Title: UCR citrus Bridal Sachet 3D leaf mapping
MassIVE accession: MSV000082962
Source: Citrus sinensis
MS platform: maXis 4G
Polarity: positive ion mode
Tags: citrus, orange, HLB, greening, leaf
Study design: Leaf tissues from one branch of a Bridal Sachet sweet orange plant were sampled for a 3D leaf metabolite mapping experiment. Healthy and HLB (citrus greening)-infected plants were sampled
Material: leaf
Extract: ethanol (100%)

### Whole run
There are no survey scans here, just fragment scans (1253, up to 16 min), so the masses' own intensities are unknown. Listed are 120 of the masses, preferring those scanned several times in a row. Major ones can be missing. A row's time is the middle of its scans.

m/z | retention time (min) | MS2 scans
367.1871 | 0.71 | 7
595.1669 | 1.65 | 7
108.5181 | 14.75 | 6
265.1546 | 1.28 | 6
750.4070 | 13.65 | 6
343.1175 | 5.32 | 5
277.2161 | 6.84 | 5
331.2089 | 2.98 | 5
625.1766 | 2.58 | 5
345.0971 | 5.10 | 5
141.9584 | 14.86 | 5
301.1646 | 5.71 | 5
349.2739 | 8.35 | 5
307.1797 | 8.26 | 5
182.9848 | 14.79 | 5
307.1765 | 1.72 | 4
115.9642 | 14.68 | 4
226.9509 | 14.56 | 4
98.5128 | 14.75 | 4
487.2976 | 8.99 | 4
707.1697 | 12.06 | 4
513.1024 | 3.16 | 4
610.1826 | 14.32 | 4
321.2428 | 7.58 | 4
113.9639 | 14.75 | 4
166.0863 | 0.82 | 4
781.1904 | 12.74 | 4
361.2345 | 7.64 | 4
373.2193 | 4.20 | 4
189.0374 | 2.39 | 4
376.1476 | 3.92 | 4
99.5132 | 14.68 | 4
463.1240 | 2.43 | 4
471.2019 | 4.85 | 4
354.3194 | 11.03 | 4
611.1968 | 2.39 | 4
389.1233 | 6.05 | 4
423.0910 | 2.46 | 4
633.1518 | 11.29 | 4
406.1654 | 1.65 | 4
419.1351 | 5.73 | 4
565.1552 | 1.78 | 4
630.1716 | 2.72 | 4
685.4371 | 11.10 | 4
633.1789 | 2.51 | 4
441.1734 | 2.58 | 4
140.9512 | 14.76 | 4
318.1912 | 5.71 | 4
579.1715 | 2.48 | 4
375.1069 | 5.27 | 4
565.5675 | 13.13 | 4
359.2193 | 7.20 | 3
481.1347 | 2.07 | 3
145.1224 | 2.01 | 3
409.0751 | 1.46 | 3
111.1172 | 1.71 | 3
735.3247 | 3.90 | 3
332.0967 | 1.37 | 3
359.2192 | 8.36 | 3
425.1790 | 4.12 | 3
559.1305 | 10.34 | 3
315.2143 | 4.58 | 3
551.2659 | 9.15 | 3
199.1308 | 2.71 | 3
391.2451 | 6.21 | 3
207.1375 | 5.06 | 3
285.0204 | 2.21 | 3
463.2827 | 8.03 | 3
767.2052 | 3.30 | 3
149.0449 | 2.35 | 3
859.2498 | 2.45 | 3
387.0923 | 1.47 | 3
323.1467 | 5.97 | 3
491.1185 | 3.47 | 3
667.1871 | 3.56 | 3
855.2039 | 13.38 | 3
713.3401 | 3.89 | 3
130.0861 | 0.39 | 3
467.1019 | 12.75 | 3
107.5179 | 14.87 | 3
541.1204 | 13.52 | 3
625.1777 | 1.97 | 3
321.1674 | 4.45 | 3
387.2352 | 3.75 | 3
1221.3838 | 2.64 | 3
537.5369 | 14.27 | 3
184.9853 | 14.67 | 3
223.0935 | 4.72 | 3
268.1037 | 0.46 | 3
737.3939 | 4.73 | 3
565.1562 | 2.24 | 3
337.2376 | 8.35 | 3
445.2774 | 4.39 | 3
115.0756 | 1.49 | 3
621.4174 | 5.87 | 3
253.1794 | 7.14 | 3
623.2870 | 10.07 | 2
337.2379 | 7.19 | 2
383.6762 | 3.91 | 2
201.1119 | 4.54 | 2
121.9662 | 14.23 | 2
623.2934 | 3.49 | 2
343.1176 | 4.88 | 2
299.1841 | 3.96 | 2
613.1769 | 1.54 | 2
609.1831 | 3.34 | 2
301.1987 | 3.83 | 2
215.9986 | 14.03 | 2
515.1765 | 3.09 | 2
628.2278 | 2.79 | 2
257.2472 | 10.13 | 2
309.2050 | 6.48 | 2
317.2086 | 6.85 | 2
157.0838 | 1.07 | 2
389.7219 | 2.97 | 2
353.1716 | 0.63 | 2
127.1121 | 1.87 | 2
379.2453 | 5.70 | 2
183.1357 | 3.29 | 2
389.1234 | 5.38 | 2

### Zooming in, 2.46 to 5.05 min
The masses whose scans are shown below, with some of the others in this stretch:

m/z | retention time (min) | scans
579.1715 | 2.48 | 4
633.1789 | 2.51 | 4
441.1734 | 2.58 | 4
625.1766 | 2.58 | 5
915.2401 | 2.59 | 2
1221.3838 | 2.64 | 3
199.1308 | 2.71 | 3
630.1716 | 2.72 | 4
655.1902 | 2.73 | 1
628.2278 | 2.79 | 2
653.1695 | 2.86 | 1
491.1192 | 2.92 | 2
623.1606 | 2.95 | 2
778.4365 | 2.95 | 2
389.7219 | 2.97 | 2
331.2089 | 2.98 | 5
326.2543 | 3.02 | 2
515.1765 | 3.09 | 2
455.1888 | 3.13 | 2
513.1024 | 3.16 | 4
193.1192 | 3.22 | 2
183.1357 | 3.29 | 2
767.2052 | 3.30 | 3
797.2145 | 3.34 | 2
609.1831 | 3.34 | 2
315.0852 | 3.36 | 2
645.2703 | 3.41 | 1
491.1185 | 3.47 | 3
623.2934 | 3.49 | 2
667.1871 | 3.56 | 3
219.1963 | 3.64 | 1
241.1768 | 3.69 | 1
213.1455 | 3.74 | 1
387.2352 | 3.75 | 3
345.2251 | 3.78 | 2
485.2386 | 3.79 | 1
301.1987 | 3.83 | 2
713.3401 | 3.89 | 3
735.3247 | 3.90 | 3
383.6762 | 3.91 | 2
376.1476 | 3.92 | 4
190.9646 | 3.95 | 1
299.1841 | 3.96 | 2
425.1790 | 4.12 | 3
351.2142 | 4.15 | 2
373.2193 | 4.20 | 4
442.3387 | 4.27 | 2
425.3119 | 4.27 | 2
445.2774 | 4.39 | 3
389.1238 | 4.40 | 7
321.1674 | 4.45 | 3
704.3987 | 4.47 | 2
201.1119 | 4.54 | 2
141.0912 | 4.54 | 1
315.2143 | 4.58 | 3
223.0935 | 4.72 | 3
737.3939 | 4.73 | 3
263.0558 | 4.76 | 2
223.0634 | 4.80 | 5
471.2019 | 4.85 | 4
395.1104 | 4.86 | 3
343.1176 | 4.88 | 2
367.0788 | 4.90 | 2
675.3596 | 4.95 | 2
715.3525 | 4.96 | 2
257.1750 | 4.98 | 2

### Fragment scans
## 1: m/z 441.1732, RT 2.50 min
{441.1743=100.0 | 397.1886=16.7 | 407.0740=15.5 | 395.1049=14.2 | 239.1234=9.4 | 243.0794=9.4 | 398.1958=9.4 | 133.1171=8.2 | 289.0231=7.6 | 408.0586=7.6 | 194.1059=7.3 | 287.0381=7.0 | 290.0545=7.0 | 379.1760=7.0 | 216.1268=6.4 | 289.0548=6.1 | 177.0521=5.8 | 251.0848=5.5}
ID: Best ion formula, uncertain: C19H30NaO10+. A better scan would help confirm this.

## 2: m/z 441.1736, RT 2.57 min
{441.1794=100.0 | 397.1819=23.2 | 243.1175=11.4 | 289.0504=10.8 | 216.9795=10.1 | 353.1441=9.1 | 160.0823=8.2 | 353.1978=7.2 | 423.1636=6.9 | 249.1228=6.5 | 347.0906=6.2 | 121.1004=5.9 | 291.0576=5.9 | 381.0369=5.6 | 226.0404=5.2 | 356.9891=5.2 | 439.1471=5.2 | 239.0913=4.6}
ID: Precursor loses H2O to 423.1636, CO2 to 397.1819.

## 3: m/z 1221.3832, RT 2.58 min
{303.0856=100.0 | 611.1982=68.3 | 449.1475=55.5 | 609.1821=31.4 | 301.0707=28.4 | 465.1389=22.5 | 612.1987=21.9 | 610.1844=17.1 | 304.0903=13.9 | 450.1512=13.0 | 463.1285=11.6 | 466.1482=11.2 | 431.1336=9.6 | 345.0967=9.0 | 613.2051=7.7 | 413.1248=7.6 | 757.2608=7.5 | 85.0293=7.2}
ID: Assigned ions: 449.1475 C15H29O15+, 431.1336 C22H23O9+, 345.0967 C18H17O7+, 303.0856 C16H15O6+, 301.0707 C16H13O6+, 85.0293 C4H5O2+. Ion formula C56H69O30+; adduct and structure open. Class: Flavonoids.

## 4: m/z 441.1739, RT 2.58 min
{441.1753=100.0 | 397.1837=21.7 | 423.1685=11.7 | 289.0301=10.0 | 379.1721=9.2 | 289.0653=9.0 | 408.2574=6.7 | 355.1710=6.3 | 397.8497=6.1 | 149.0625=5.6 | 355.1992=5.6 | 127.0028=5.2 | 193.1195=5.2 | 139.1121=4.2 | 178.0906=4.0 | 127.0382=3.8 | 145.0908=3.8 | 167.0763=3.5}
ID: Best ion formula, uncertain: C19H30NaO10+. A better scan would help confirm this.

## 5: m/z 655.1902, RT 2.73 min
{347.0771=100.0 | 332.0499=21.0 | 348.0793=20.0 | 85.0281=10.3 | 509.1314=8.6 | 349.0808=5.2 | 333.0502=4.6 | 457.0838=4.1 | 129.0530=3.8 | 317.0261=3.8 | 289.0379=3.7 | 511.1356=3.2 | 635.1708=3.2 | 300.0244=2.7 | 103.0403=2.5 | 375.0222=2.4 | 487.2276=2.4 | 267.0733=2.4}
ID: Assigned product ions: 347.0771 C17H15O8+, 85.0281 C4H5O2+. Ion formula C29H35O17+; adduct and structure open. Class: Flavonoids.

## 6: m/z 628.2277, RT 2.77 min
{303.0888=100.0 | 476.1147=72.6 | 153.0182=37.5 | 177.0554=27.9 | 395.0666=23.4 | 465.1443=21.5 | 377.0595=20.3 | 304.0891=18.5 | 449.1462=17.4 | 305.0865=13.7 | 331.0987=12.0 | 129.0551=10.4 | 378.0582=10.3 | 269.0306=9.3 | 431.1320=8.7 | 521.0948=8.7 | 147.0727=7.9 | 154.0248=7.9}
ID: Fragment formulas: 303.0888 C9H19O11+, 153.0182 C7H5O4+. Ion formula C28H38NO15+; adduct and structure open.

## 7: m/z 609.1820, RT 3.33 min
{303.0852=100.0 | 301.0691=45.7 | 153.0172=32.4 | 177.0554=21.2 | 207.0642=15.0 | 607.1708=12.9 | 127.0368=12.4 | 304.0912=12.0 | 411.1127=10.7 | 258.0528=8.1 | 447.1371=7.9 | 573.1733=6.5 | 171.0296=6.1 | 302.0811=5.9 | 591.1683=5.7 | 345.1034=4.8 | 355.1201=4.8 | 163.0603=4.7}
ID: Assigned ions: 411.1127 C15H23O13+, 303.0852 C16H15O6+, 301.0691 C16H13O6+, 207.0642 C11H11O4+, 177.0554 C10H9O3+, 153.0172 C7H5O4+. Ion formula C28H33O15+; adduct and structure open.

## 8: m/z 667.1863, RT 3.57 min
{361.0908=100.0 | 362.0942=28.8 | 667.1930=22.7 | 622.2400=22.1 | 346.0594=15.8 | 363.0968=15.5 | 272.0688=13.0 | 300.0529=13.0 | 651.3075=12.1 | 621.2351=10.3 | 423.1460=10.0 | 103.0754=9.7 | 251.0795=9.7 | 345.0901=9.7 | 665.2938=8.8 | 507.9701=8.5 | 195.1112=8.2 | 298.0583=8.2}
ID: Fragments: 361.0908 C18H17O8+, 345.0901 C25H13O2+, 103.0754 C5H11O2+. Best ion formula, uncertain: C30H35O17+.

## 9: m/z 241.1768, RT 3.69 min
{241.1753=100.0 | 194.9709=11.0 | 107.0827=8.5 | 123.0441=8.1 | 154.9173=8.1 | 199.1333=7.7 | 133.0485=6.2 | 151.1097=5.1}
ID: Ion formula C12H26NaO3+; adduct and structure open. This ion alone may not settle the call.

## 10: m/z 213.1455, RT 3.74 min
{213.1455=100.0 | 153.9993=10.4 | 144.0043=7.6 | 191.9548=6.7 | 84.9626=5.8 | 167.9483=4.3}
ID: Best ion formula, uncertain: C10H22NaO3+. This ion alone may not settle the call.

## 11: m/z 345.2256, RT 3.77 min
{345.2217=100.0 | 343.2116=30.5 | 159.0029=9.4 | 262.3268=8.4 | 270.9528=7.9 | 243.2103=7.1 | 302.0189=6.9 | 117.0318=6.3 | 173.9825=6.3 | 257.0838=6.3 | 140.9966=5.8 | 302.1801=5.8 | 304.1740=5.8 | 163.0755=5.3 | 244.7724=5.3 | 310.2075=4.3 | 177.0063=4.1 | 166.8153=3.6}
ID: Ion formula C16H34NaO6+; adduct and structure open. This ion alone may not settle the call.

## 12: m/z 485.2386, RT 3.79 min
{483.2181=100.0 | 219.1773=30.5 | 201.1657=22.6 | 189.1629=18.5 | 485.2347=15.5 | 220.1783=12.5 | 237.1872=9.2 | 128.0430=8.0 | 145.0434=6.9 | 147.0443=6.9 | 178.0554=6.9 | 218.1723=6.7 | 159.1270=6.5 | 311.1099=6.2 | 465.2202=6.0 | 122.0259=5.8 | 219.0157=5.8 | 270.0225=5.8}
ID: Best ion formula, uncertain: C24H37O10+. A better scan would help confirm this.

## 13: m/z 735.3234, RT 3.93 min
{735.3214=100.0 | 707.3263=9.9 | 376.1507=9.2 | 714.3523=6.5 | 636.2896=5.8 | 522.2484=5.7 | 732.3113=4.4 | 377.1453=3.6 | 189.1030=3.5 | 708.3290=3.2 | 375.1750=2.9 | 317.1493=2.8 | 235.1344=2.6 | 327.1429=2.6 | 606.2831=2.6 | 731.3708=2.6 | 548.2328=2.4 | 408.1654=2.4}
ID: Tentatively Citrusin II, CC1NC(=O)C2CCCN2C(=O)CNC(=O)CNC(=O)C(Cc2c[nH]c3ccccc23)NC(=O)C(Cc2ccccc2)NC(=O)C2CCCN2C1=O or a related isomer (C37H44N8O7, [M+Na]+). A better scan would help confirm this.

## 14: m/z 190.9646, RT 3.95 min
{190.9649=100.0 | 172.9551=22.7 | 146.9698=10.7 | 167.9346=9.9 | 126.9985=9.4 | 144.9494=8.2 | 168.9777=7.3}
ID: Ion formula C7H5Cl2O2+; adduct and structure open. A better scan would help confirm this.

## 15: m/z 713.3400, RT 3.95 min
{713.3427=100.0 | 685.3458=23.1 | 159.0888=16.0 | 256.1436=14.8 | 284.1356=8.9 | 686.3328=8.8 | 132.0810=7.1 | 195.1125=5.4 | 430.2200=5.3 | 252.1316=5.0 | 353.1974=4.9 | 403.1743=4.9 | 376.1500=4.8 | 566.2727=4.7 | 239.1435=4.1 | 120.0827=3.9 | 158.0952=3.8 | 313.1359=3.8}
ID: Appears at about the same time as scan 13, and together they fit one molecule, C37H44N8O7, as [M+Na]+ there and [M+H]+ here. That would make the ion C37H45N8O7+.
Structure candidates for C37H44N8O7 [M+H]+, most likely first: 0.19 CC1NC(=O)CNC(=O)CNC(=O)C(Cc2ccccc2)NC(=O)C(Cc2c[nH]c3ccccc23)NC(=O)C2CCCN2C(=O)C2CCCN2C1=O (in silico); 0.81 something else

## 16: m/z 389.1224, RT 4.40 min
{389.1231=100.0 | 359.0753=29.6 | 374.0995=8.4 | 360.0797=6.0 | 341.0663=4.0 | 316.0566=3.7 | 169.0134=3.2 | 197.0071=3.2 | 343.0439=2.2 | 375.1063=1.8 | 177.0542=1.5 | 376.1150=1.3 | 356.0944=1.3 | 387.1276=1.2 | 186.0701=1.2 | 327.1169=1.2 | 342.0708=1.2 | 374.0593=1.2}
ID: Assigned product ions: 359.0753 C18H15O8+, 341.0663 C18H13O7+, 197.0071 C8H5O6+, 169.0134 C7H5O5+. Tentative: 5-Demethylnobiletin (C20H20O8, [M+H]+), Oc1c(OC)c(OC)c(OC)c2oc(-c3ccc(OC)c(OC)c3)cc(=O)c12, or a close isomer. The spectrum does not separate it from 3'-Demethylnobiletin (COc1ccc(-c2cc(=O)c3c(OC)c(OC)c(OC)c(OC)c3o2)cc1O). Belongs to Phenylpropanoids and polyketides / Flavonoids.

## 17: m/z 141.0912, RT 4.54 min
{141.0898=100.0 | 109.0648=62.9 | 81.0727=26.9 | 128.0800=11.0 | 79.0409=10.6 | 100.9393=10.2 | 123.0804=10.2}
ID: Peaks explained: 123.0804 C8H11O+, 109.0648 C7H9O+. C8H13O2+; most likely C8H12O2 as [M+H]+. No structure assigned.
Structure candidates for C8H12O2 [M+H]+, most likely first: 0.17 2-methoxy-3,4-dimethyl-4H-pyran, COC1=C(C)C(C)C=CO1; 0.09 2-(methoxymethyl)-4-methyl-4H-pyran, COCC1=CC(C)C=CO1; 0.08 6-methoxybicyclo[3.2.0]heptan-3-one, COC1CC2CC(=O)CC21; 0.04 2-methoxy-3,5-dimethylcyclopent-2-en-1-one, COC1=C(C)CC(C)C1=O; 0.03 2-methoxy-3,4-dimethylcyclopent-2-en-1-one, COC1=C(C)C(C)CC1=O; 0.59 something else

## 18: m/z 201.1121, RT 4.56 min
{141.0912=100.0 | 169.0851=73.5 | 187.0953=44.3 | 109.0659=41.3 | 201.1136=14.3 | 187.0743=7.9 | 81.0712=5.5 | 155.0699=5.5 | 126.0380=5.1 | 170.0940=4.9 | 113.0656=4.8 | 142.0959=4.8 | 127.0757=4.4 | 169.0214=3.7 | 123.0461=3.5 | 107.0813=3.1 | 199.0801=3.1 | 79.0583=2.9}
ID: C10H17O4+; most likely C10H16O4 as [M+H]+. No structure assigned.
Structure candidates for C10H16O4 [M+H]+, most likely first: 0.21 dimethyl cyclohexanedicarboxylate, COC(=O)C1CCC(C(=O)OC)CC1; 0.08 dimethyl cyclohexane-1,1-dicarboxylate, COC(=O)C1(C(=O)OC)CCCCC1; 0.04 dimethyl (1R,2R)-cyclohexane-1,2-dicarboxylate, COC(=O)C1CCCCC1C(=O)OC; 0.04 dimethyl 3-methylcyclopentane-1,1-dicarboxylate, COC(=O)C1(C(=O)OC)CCC(C)C1; 0.63 something else

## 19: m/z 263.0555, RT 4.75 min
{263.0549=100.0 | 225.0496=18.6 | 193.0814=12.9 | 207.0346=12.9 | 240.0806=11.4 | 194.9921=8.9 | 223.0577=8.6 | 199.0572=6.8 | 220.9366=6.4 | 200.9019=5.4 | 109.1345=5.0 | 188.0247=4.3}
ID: Likely siloxane background ion. A better scan would help confirm this.

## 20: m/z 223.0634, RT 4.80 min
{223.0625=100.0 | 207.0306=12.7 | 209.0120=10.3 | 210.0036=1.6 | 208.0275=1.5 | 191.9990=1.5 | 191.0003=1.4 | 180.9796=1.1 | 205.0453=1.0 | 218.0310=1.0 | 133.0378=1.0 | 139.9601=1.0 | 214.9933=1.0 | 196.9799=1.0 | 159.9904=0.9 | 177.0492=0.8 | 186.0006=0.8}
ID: Likely siloxane background ion.

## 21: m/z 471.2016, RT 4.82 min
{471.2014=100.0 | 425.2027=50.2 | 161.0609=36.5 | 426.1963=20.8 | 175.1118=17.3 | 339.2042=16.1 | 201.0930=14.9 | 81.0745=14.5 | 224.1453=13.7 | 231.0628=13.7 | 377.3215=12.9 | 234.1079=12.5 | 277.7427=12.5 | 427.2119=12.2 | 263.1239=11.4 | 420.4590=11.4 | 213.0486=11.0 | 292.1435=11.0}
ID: Ion formula C26H31O8+; adduct and structure open. A better scan would help confirm this.

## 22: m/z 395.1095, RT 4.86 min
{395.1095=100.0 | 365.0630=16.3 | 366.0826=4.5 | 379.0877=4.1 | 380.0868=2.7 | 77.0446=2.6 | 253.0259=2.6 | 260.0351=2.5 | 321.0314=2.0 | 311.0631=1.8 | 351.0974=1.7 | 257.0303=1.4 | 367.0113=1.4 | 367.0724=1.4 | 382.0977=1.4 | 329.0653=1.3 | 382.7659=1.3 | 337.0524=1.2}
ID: C20H20NaO7+; most likely C20H20O7 as [M+Na]+. No structure assigned. A better scan would help confirm this.

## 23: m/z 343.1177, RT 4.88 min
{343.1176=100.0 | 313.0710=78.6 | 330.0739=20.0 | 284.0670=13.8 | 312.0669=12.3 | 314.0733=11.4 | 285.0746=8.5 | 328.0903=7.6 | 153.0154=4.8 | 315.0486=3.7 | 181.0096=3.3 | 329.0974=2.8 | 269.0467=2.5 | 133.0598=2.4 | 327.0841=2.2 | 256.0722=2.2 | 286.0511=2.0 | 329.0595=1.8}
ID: C19H19O6+; most likely C19H18O6 as [M+H]+. No structure assigned. A better scan would help confirm this.

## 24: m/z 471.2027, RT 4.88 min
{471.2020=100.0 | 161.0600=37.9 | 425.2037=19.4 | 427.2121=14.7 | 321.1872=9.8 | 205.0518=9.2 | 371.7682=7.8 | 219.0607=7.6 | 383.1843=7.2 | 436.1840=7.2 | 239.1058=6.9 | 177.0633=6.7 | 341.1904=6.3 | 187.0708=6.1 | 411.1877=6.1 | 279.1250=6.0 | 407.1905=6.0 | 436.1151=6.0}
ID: Best ion formula, uncertain: C26H31O8+. A better scan would help confirm this.

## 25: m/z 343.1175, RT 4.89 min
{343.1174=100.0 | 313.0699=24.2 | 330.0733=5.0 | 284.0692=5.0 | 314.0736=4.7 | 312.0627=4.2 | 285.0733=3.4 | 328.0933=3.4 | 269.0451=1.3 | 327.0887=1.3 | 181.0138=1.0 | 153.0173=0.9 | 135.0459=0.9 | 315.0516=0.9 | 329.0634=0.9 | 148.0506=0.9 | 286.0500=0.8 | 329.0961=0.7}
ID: C19H18O6, [M+H]+: 6-Demethoxytangeretin or an isomer (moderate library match). COc1ccc(-c2cc(=O)c3c(OC)cc(OC)c(OC)c3o2)cc1. (Flavonoids)

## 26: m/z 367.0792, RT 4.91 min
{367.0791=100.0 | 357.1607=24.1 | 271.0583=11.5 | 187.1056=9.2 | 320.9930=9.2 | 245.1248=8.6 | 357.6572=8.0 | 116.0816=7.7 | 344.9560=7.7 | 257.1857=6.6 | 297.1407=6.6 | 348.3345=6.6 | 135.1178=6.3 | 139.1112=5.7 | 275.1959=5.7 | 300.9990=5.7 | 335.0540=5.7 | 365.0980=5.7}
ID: Best ion formula, uncertain: C18H16NaO7+. A better scan would help confirm this.

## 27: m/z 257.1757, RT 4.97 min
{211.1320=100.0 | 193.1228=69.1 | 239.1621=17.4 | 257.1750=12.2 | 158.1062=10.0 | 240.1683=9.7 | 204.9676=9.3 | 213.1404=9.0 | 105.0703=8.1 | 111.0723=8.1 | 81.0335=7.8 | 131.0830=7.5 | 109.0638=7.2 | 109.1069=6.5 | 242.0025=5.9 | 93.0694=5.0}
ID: Best ion formula, uncertain: C14H25O4+. A better scan would help confirm this.

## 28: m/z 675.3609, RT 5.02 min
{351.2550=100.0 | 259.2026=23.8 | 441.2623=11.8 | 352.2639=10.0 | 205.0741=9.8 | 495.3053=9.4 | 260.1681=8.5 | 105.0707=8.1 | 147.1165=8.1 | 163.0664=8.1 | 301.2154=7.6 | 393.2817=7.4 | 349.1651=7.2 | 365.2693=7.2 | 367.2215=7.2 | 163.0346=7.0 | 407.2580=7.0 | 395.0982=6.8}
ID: Best ion formula, uncertain: C33H55O14+. A better scan would help confirm this.

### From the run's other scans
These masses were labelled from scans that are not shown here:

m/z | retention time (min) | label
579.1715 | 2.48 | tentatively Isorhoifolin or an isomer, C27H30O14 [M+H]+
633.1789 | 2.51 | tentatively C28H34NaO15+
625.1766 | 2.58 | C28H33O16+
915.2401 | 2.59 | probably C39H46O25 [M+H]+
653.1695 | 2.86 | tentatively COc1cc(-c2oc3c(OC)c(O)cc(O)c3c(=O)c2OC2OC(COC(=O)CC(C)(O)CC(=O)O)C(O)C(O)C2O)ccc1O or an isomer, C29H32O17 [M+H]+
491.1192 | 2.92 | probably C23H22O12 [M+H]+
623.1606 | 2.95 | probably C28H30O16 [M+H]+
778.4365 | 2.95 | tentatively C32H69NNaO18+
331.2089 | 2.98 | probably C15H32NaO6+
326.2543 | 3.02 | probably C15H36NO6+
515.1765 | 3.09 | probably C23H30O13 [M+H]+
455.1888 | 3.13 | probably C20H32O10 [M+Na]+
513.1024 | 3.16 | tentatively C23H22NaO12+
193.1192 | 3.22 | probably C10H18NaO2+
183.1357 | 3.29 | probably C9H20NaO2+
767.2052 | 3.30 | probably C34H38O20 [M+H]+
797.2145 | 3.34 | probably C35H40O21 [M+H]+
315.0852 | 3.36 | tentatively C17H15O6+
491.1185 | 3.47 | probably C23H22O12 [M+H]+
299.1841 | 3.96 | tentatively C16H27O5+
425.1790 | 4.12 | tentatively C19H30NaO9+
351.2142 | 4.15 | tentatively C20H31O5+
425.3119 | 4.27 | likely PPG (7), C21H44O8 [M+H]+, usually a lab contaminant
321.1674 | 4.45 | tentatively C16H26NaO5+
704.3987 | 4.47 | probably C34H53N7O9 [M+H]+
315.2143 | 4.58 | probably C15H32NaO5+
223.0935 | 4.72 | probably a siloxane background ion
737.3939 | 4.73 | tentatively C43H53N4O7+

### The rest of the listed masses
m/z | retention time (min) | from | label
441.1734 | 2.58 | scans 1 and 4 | tentatively C19H30NaO10+
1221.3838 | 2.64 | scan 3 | C56H69O30+
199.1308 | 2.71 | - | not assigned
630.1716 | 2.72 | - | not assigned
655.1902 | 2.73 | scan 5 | C29H35O17+
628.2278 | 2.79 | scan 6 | C28H38NO15+
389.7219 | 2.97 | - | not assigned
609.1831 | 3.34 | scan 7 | C28H33O15+
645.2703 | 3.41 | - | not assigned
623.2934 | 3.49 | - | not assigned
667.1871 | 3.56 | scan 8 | tentatively C30H35O17+
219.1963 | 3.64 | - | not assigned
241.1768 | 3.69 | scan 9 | probably C12H26NaO3+
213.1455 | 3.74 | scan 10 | tentatively C10H22NaO3+
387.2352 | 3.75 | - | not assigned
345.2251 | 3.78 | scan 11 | probably C16H34NaO6+
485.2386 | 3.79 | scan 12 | tentatively C24H37O10+
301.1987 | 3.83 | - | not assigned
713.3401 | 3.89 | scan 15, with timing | probably [M+H]+ of the molecule that gives 735.3247 (tentatively Citrusin II or an isomer)
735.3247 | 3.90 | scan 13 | tentatively Citrusin II or an isomer, C37H44N8O7 [M+Na]+
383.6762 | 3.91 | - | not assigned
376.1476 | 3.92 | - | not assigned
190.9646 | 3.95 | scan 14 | probably C7H5Cl2O2+
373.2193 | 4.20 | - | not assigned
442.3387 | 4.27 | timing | probably [M+NH4]+ of the molecule that gives 425.3119 (likely PPG (7)), usually a lab contaminant
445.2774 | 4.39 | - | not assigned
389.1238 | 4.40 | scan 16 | tentatively 5-Demethylnobiletin or an isomer, C20H20O8 [M+H]+
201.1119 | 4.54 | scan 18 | probably C10H16O4 [M+H]+
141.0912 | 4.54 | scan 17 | probably C8H12O2 [M+H]+
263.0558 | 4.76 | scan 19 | probably a siloxane background ion
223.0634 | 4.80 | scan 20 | probably a siloxane background ion
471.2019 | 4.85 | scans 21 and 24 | probably C26H31O8+
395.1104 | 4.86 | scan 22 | probably C20H20O7 [M+Na]+
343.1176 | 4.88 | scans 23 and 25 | tentatively 6-Demethoxytangeretin or an isomer, C19H18O6 [M+H]+
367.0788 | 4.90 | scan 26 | tentatively C18H16NaO7+
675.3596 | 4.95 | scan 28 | tentatively C33H55O14+
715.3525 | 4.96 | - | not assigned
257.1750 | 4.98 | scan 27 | tentatively C14H25O4+

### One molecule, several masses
- At 3.90 min, 2 masses probably come from one molecule, tentatively Citrusin II or an isomer (C37H44N8O7): 735.3247 [M+Na]+ and 713.3401 [M+H]+.
- At 4.27 min, 2 masses probably come from one molecule, likely PPG (7) (C21H44O8), usually a lab contaminant: 425.3119 [M+H]+ and 442.3387 [M+NH4]+.